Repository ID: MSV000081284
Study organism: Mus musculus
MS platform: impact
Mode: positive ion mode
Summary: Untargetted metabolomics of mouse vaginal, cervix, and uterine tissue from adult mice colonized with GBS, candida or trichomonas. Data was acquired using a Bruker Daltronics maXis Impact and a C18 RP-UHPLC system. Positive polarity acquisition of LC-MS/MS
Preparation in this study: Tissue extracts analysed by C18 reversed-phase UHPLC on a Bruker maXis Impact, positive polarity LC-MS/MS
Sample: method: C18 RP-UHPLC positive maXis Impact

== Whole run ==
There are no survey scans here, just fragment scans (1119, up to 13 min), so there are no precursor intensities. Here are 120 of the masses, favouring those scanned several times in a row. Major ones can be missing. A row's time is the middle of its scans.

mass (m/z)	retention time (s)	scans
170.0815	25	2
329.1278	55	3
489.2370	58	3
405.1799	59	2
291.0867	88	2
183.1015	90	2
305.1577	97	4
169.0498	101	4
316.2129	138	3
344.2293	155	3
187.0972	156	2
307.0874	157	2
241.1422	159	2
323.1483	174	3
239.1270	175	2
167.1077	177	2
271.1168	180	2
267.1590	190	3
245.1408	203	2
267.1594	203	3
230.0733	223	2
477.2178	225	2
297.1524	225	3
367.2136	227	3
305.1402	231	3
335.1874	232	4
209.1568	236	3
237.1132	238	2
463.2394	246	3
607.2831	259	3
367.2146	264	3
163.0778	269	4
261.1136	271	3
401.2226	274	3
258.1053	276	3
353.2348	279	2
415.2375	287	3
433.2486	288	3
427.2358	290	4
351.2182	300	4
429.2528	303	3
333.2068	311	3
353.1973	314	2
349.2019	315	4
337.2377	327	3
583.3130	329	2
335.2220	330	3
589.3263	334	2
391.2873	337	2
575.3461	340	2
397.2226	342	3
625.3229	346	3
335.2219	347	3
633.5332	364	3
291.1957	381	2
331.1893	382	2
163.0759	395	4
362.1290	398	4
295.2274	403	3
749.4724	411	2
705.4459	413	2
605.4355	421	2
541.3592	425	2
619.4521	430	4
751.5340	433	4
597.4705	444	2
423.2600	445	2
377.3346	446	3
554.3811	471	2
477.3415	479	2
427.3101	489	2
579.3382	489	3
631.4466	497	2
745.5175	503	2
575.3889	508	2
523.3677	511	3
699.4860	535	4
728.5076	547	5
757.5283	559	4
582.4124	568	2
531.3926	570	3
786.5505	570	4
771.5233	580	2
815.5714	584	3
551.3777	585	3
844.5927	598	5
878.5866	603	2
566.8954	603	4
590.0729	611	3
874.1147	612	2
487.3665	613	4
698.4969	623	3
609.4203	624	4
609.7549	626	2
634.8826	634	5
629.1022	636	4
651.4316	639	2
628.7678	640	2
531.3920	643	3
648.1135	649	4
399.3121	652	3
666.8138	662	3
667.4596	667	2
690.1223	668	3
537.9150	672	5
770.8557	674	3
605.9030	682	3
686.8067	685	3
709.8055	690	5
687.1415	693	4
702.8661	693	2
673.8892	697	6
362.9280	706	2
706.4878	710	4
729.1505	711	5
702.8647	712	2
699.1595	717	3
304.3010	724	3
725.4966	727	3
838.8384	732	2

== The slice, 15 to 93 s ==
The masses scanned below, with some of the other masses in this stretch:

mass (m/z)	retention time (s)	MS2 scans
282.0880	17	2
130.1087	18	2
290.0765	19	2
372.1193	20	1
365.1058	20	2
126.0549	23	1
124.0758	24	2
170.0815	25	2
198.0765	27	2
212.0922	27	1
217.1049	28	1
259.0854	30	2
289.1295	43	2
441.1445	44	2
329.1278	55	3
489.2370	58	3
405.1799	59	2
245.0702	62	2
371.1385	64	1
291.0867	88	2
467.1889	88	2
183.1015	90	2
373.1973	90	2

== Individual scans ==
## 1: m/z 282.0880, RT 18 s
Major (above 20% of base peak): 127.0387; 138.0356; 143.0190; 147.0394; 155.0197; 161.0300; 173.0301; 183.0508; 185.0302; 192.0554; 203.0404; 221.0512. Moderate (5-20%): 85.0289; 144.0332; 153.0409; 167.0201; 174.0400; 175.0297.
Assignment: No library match. No confident formula. Fragments with one fitting formula: 85.0289 C4H5O2+.

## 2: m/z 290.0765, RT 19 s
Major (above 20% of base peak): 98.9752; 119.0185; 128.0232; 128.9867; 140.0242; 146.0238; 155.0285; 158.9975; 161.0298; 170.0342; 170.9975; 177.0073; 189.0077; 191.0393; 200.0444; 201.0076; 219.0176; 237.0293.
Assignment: Likely calcium adduct ion: CaC6H20NO9+. Estimated probability 0.55.

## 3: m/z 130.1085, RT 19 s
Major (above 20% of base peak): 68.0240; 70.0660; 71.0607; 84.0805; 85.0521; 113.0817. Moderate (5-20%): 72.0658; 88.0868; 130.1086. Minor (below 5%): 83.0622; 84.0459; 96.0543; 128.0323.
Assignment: Ion C4H12N5+, likely [M+H]+ of C4H11N5; structure open. Estimated probability 0.97. Class: Organonitrogen compounds.
Peak formulas, by exact mass: 71.0607 C3H7N2+; 88.0868 C3H10N3+; 113.0817 C4H9N4+; 130.1086 precursor

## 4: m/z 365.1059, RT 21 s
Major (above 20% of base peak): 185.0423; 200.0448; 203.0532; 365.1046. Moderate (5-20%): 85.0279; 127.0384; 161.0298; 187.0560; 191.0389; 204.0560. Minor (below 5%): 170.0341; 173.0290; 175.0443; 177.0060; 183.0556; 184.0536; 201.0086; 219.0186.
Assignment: Ion C12H22NaO11+, likely [M+Na]+ of C12H22O11; structure open. Estimated probability 0.73.
Peak formulas, by exact mass: 85.0279 C4H5O2+; 127.0384 C4H8NaO3+; 185.0423 C6H10NaO5+; 203.0532 C6H12NaO6+; 365.1046 precursor

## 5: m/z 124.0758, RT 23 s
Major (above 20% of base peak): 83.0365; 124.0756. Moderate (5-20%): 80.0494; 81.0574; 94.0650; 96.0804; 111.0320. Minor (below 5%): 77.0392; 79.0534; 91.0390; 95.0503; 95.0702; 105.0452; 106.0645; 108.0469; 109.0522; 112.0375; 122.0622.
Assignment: Ion C7H10NO+, likely [M+H]+ of C7H9NO; structure open. Estimated probability 0.98. Class: Pyridines and derivatives.
Peak formulas, by exact mass: 77.0392 C6H5+; 80.0494 C5H6N+; 94.0650 C6H8N+; 95.0503 C6H7O+; 96.0804 C6H10N+; 109.0522 C6H7NO+•; 124.0756 precursor

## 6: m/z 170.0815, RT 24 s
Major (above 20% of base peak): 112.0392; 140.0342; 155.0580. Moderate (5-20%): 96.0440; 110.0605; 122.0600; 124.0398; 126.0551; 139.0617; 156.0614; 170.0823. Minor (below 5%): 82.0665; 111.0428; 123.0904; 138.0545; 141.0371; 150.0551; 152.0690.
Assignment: Ion C8H12NO3+, likely [M+H]+ of C8H11NO3; structure open. Estimated probability 0.98. Class: Phenols.
Structure candidates for C8H11NO3 [M+H]+, most likely first: 6% 4-amino-2,5-dimethoxyphenol, COc1cc(O)c(OC)cc1N; 4% 5-amino-2,4-dimethoxyphenol, COc1cc(OC)c(O)cc1N; 90% none of these
Peak formulas, by exact mass: 82.0665 C5H8N+; 96.0440 C5H6NO+; 110.0605 C6H8NO+; 112.0392 C5H6NO2+; 122.0600 C7H8NO+; 124.0398 C6H6NO2+; 126.0551 C6H8NO2+; 140.0342 C6H6NO3+; 155.0580 C7H9NO3+•; 170.0823 precursor

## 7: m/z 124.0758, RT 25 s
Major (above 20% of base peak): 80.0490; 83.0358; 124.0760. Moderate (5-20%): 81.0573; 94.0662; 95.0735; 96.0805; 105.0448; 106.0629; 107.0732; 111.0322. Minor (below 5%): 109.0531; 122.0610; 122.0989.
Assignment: Ion C7H10NO+, likely [M+H]+ of C7H9NO; structure open.

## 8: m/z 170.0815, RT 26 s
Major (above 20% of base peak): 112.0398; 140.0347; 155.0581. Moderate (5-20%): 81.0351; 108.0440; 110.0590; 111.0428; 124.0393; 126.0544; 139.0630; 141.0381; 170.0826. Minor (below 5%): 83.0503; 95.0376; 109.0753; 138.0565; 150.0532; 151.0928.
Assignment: Ion C8H12NO3+, likely [M+H]+ of C8H11NO3; structure open. Estimated probability 0.98. Class: Phenols.
Structure candidates for C8H11NO3 [M+H]+, most likely first: 6% 4-amino-2,5-dimethoxyphenol, COc1cc(O)c(OC)cc1N; 4% 5-amino-2,4-dimethoxyphenol, COc1cc(OC)c(O)cc1N; 90% none of these
Peak formulas, by exact mass: 81.0351 C5H5O+; 108.0440 C6H6NO+; 112.0398 C5H6NO2+; 124.0393 C6H6NO2+; 138.0565 C7H8NO2+; 140.0347 C6H6NO3+; 155.0581 C7H9NO3+•; 170.0826 precursor

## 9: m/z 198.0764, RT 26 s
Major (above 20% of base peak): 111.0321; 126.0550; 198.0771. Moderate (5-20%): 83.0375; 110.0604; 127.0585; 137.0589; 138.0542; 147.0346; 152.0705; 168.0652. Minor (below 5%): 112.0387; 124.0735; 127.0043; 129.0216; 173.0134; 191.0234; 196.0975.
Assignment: Ion formula probably C9H12NO4+. Estimated probability 0.62.
Peak formulas, by exact mass: 110.0604 C6H8NO+; 111.0321 C5H5NO2+•; 126.0550 C6H8NO2+; 152.0705 C8H10NO2+; 198.0771 precursor

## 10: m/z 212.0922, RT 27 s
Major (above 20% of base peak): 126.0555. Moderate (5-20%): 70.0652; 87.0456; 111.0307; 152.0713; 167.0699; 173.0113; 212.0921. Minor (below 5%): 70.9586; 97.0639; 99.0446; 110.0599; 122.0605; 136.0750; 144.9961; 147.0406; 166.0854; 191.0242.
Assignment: Ion C10H14NO4+, likely [M+H]+ of C10H13NO4; structure open. Estimated probability 0.82.
Structure candidates for C10H13NO4 [M+H]+, most likely first: 18% 4-(3-hydroxy-2-methyl-4-oxo-1-pyridinyl)butanoic acid, Cc1c(O)c(=O)ccn1CCCC(=O)O; 82% none of these
Peak formulas, by exact mass: 70.0652 C4H8N+; 87.0456 C4H7O2+; 99.0446 C5H7O2+; 126.0555 C6H8NO2+; 152.0713 C8H10NO2+; 212.0921 precursor

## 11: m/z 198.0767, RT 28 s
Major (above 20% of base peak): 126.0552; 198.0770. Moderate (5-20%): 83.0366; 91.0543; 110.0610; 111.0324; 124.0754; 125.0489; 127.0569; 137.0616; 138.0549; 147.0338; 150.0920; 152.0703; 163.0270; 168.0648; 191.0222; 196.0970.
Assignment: Ion formula probably C9H12NO4+. Estimated probability 0.62.
Peak formulas, by exact mass: 91.0543 C7H7+; 110.0610 C6H8NO+; 111.0324 C5H5NO2+•; 124.0754 C7H10NO+; 125.0489 C6H7NO2+•; 126.0552 C6H8NO2+; 137.0616 C8H9O2+; 138.0549 C7H8NO2+; 152.0703 C8H10NO2+; 198.0770 precursor

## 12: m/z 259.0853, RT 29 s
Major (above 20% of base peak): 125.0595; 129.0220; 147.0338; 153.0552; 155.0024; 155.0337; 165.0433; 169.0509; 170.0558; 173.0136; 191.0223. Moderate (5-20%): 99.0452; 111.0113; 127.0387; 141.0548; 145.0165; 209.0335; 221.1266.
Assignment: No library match. No confident formula. Fragments with one fitting formula: 170.0558 C6H8N3O3+, 99.0452 C5H7O2+.

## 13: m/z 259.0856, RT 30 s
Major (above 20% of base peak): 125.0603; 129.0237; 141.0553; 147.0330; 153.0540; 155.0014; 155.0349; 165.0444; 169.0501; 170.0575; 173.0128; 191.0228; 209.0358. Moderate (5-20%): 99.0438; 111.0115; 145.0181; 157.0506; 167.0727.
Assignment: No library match. No confident formula. Neutral losses: C5H8 to 191.0228.

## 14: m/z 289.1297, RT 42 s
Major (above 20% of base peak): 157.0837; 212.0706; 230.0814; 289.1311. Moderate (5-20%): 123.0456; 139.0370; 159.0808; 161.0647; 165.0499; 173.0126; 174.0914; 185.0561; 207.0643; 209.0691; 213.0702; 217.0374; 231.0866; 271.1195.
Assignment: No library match. No confident formula. Neutral losses: H2O to 271.1195. Fragments with one fitting formula: 123.0456 C7H7O2+.

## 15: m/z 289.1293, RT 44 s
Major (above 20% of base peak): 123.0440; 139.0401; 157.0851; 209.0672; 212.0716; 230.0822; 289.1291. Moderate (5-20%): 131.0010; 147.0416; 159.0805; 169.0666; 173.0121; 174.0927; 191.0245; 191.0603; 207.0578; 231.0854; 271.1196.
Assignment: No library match. Ranked ion formulas (unconfirmed): C14H17N4O3+, score 0.65. If right, neutral C14H16N4O3, [M+H]+. Assuming C14H17N4O3+: peaks explained: 271.1196 C14H15N4O2+, 230.0822 C13H12NO3+, 212.0716 C13H10NO2+, 209.0672 C8H9N4O3+, 207.0578 C13H7N2O+, 191.0603 C13H7N2+, 174.0927 C11H12NO+, 169.0666 C12H9O+, 159.0805 C11H11O+, 139.0401 C7H7O3+, 123.0440 C7H7O2+. Neutral losses: H2O to 271.1196.

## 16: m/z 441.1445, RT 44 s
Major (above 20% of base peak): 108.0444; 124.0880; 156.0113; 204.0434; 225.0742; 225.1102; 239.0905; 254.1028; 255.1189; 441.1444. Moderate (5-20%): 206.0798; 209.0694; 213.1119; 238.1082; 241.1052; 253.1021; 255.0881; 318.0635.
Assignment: Tentatively Cc1cc(C)nc(NS(=O)(=O)c2ccc(NC3OC(CO)C(O)C(O)C3O)cc2)n1 (C18H24N4O7S, [M+H]+). Estimated probability 0.54.
Structure candidates for C18H24N4O7S [M+H]+, most likely first: 54% Cc1cc(C)nc(NS(=O)(=O)c2ccc(NC3OC(CO)C(O)C(O)C3O)cc2)n1; 3% Cc1cc(C)nc(NS(=O)(=O)c2ccc(NCC(=O)C(O)C(O)C(O)CO)cc2)n1 (in silico); 43% none of these
Peak formulas, by exact mass: 108.0444 C6H6NO+; 124.0880 C6H10N3+; 156.0113 C6H6NO2S+; 225.1102 C7H17N2O6+; 238.1082 C12H16NO4+; 239.0905 C16H15S+; 253.1021 C12H17N2O2S+; 318.0635 C15H12NO7+; 441.1444 precursor

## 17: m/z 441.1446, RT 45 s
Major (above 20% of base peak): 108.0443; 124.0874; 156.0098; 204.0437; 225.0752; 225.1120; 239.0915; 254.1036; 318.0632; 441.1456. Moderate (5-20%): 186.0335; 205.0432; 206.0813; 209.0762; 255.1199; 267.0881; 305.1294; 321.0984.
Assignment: Tentatively Cc1cc(C)nc(NS(=O)(=O)c2ccc(NC3OC(CO)C(O)C(O)C3O)cc2)n1 (C18H24N4O7S, [M+H]+). Estimated probability 0.54.
Structure candidates for C18H24N4O7S [M+H]+, most likely first: 54% Cc1cc(C)nc(NS(=O)(=O)c2ccc(NC3OC(CO)C(O)C(O)C3O)cc2)n1; 3% Cc1cc(C)nc(NS(=O)(=O)c2ccc(NCC(=O)C(O)C(O)C(O)CO)cc2)n1 (in silico); 43% none of these
Peak formulas, by exact mass: 108.0443 C6H6NO+; 124.0874 C6H10N3+; 186.0335 C6H8N3O2S+; 204.0437 C6H10N3O3S+; 205.0432 C10H9N2OS+; 206.0813 C11H12NO3+; 209.0762 C10H13N2OS+; 225.0752 C15H13S+; 254.1036 C12H16NO5+; 267.0881 C13H15O6+; 305.1294 C11H21N4O4S+; 318.0632 C15H12NO7+; 441.1456 precursor

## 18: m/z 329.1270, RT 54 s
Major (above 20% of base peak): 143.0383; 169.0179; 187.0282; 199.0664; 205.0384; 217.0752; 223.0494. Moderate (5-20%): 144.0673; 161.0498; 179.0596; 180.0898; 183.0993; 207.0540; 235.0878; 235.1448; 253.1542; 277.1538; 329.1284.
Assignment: Likely metal adduct ion. Estimated probability 0.60.

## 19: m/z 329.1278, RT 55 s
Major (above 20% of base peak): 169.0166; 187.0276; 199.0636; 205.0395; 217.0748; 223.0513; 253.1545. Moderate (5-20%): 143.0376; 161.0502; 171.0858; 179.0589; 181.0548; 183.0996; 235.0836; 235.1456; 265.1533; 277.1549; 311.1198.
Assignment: Likely metal adduct ion. Estimated probability 0.60.

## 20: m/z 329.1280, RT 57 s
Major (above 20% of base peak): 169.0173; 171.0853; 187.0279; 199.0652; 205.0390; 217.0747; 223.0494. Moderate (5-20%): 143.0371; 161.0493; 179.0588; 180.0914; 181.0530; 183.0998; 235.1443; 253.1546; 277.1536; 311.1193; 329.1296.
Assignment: Likely metal adduct ion. Estimated probability 0.60.

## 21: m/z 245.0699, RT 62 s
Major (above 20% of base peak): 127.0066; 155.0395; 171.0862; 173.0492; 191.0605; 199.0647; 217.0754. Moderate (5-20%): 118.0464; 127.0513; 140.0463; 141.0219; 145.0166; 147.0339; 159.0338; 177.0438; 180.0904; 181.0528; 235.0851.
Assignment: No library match. No confident formula. Neutral losses: CO to 217.0754, CH2O2 to 199.0647.

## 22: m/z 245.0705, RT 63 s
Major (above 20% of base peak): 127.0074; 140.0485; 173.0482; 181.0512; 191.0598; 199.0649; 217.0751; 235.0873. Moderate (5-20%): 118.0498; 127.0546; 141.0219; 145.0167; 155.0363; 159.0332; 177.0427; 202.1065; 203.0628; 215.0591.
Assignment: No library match. No confident formula. Neutral losses: CH2O2 to 199.0649. Fragments with one fitting formula: 127.0546 C10H7+, 118.0498 C4H8NO3+.

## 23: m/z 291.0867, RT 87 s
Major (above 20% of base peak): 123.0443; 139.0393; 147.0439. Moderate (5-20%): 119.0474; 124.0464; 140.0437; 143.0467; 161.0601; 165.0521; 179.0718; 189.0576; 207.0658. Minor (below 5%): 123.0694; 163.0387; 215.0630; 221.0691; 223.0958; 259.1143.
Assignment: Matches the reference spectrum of epicatechin. Formula C15H14O6, ion [M+H]+, structure Oc1cc(O)c2c(c1)OC(c1ccc(O)c(O)c1)C(O)C2. Alternative with the same formula: 3`,4,4`,5,7-Pentahydroxyflavan (Oc1cc(O)c2c(c1)OC(c1ccc(O)c(O)c1)CC2O). Belongs to Phenylpropanoids and polyketides / Flavonoids.
Peak formulas, by exact mass: 123.0443 C7H7O2+; 139.0393 C7H7O3+; 147.0439 C9H7O2+; 161.0601 C10H9O2+; 179.0718 C10H11O3+; 207.0658 C11H11O4+

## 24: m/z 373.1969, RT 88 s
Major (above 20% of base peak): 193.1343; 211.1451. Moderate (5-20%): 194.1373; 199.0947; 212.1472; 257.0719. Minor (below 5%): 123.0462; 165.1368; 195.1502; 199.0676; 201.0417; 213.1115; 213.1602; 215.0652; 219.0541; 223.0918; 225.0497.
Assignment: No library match. No confident formula. Neutral losses: C6H10O5 to 211.1451, C6H12O6 to 193.1343.

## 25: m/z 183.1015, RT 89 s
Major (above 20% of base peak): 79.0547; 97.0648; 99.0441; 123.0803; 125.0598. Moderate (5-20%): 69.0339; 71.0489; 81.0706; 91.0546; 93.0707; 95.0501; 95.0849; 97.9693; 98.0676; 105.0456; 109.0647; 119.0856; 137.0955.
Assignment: Ion formula C10H15O3+; adduct and structure open. Estimated probability 0.99.
Peak formulas, by exact mass: 69.0339 C4H5O+; 71.0489 C4H7O+; 79.0547 C6H7+; 81.0706 C6H9+; 91.0546 C7H7+; 93.0707 C7H9+; 95.0501 C6H7O+; 95.0849 C7H11+; 97.0648 C6H9O+; 99.0441 C5H7O2+; 109.0647 C7H9O+; 119.0856 C9H11+; 123.0803 C8H11O+; 125.0598 C7H9O2+

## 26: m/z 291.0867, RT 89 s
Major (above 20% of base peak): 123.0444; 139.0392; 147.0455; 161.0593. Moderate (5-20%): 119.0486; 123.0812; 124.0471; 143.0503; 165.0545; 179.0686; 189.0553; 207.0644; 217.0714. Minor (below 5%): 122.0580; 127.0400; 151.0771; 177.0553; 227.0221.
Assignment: Putatively epicatechin (C15H14O6, [M+H]+): Oc1cc(O)c2c(c1)OC(c1ccc(O)c(O)c1)C(O)C2 Could also be 3`,4,4`,5,7-Pentahydroxyflavan (Oc1cc(O)c2c(c1)OC(c1ccc(O)c(O)c1)CC2O). Class: Phenylpropanoids and polyketides / Flavonoids.
Peak formulas, by exact mass: 123.0444 C7H7O2+; 127.0400 C6H7O3+; 139.0392 C7H7O3+; 143.0503 C10H7O+; 147.0455 C9H7O2+; 165.0545 C9H9O3+; 177.0553 C10H9O3+; 189.0553 C11H9O3+

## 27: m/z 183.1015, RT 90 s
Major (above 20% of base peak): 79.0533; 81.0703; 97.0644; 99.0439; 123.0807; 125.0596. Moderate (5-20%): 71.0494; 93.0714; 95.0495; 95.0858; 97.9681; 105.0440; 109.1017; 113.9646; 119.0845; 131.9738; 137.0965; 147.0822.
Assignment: Ion C10H15O3+, likely [M+H]+ of C10H14O3; structure open. Estimated probability 0.93.
Peak formulas, by exact mass: 71.0494 C4H7O+; 81.0703 C6H9+; 93.0714 C7H9+; 95.0495 C6H7O+; 95.0858 C7H11+; 97.0644 C6H9O+; 99.0439 C5H7O2+; 109.1017 C8H13+; 123.0807 C8H11O+; 125.0596 C7H9O2+; 137.0965 C9H13O+; 147.0822 C10H11O+

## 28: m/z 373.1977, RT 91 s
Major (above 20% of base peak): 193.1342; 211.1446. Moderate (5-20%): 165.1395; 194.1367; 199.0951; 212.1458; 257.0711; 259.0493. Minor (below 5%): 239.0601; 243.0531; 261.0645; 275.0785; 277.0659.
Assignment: Ion formula probably C17H29N2O7+. Estimated probability 0.61.
Peak formulas, by exact mass: 165.1395 C10H17N2+; 193.1342 C11H17N2O+; 211.1446 C11H19N2O2+

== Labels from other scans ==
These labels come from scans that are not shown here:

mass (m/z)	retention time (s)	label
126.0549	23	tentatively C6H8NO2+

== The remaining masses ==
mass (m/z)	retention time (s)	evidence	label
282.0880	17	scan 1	unknown
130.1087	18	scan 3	probably C4H11N5 [M+H]+
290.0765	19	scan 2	probably a calcium adduct ion
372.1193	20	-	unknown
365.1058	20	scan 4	probably C12H22O11 [M+Na]+
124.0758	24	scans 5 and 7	probably C7H9NO [M+H]+
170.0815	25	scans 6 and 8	probably C8H11NO3 [M+H]+
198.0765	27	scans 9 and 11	tentatively C9H12NO4+
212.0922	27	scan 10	probably C10H13NO4 [M+H]+
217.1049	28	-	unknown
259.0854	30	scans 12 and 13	unknown
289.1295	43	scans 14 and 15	unknown
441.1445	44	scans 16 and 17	tentatively Cc1cc(C)nc(NS(=O)(=O)c2ccc(NC3OC(CO)C(O)C(O)C3O)cc2)n1, C18H24N4O7S [M+H]+
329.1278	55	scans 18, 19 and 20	probably a metal adduct ion
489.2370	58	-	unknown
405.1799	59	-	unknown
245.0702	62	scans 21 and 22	unknown
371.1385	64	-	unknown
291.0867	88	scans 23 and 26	putatively epicatechin or an isomer, C15H14O6 [M+H]+
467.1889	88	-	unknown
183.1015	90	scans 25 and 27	probably C10H14O3 [M+H]+
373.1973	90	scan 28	tentatively C17H29N2O7+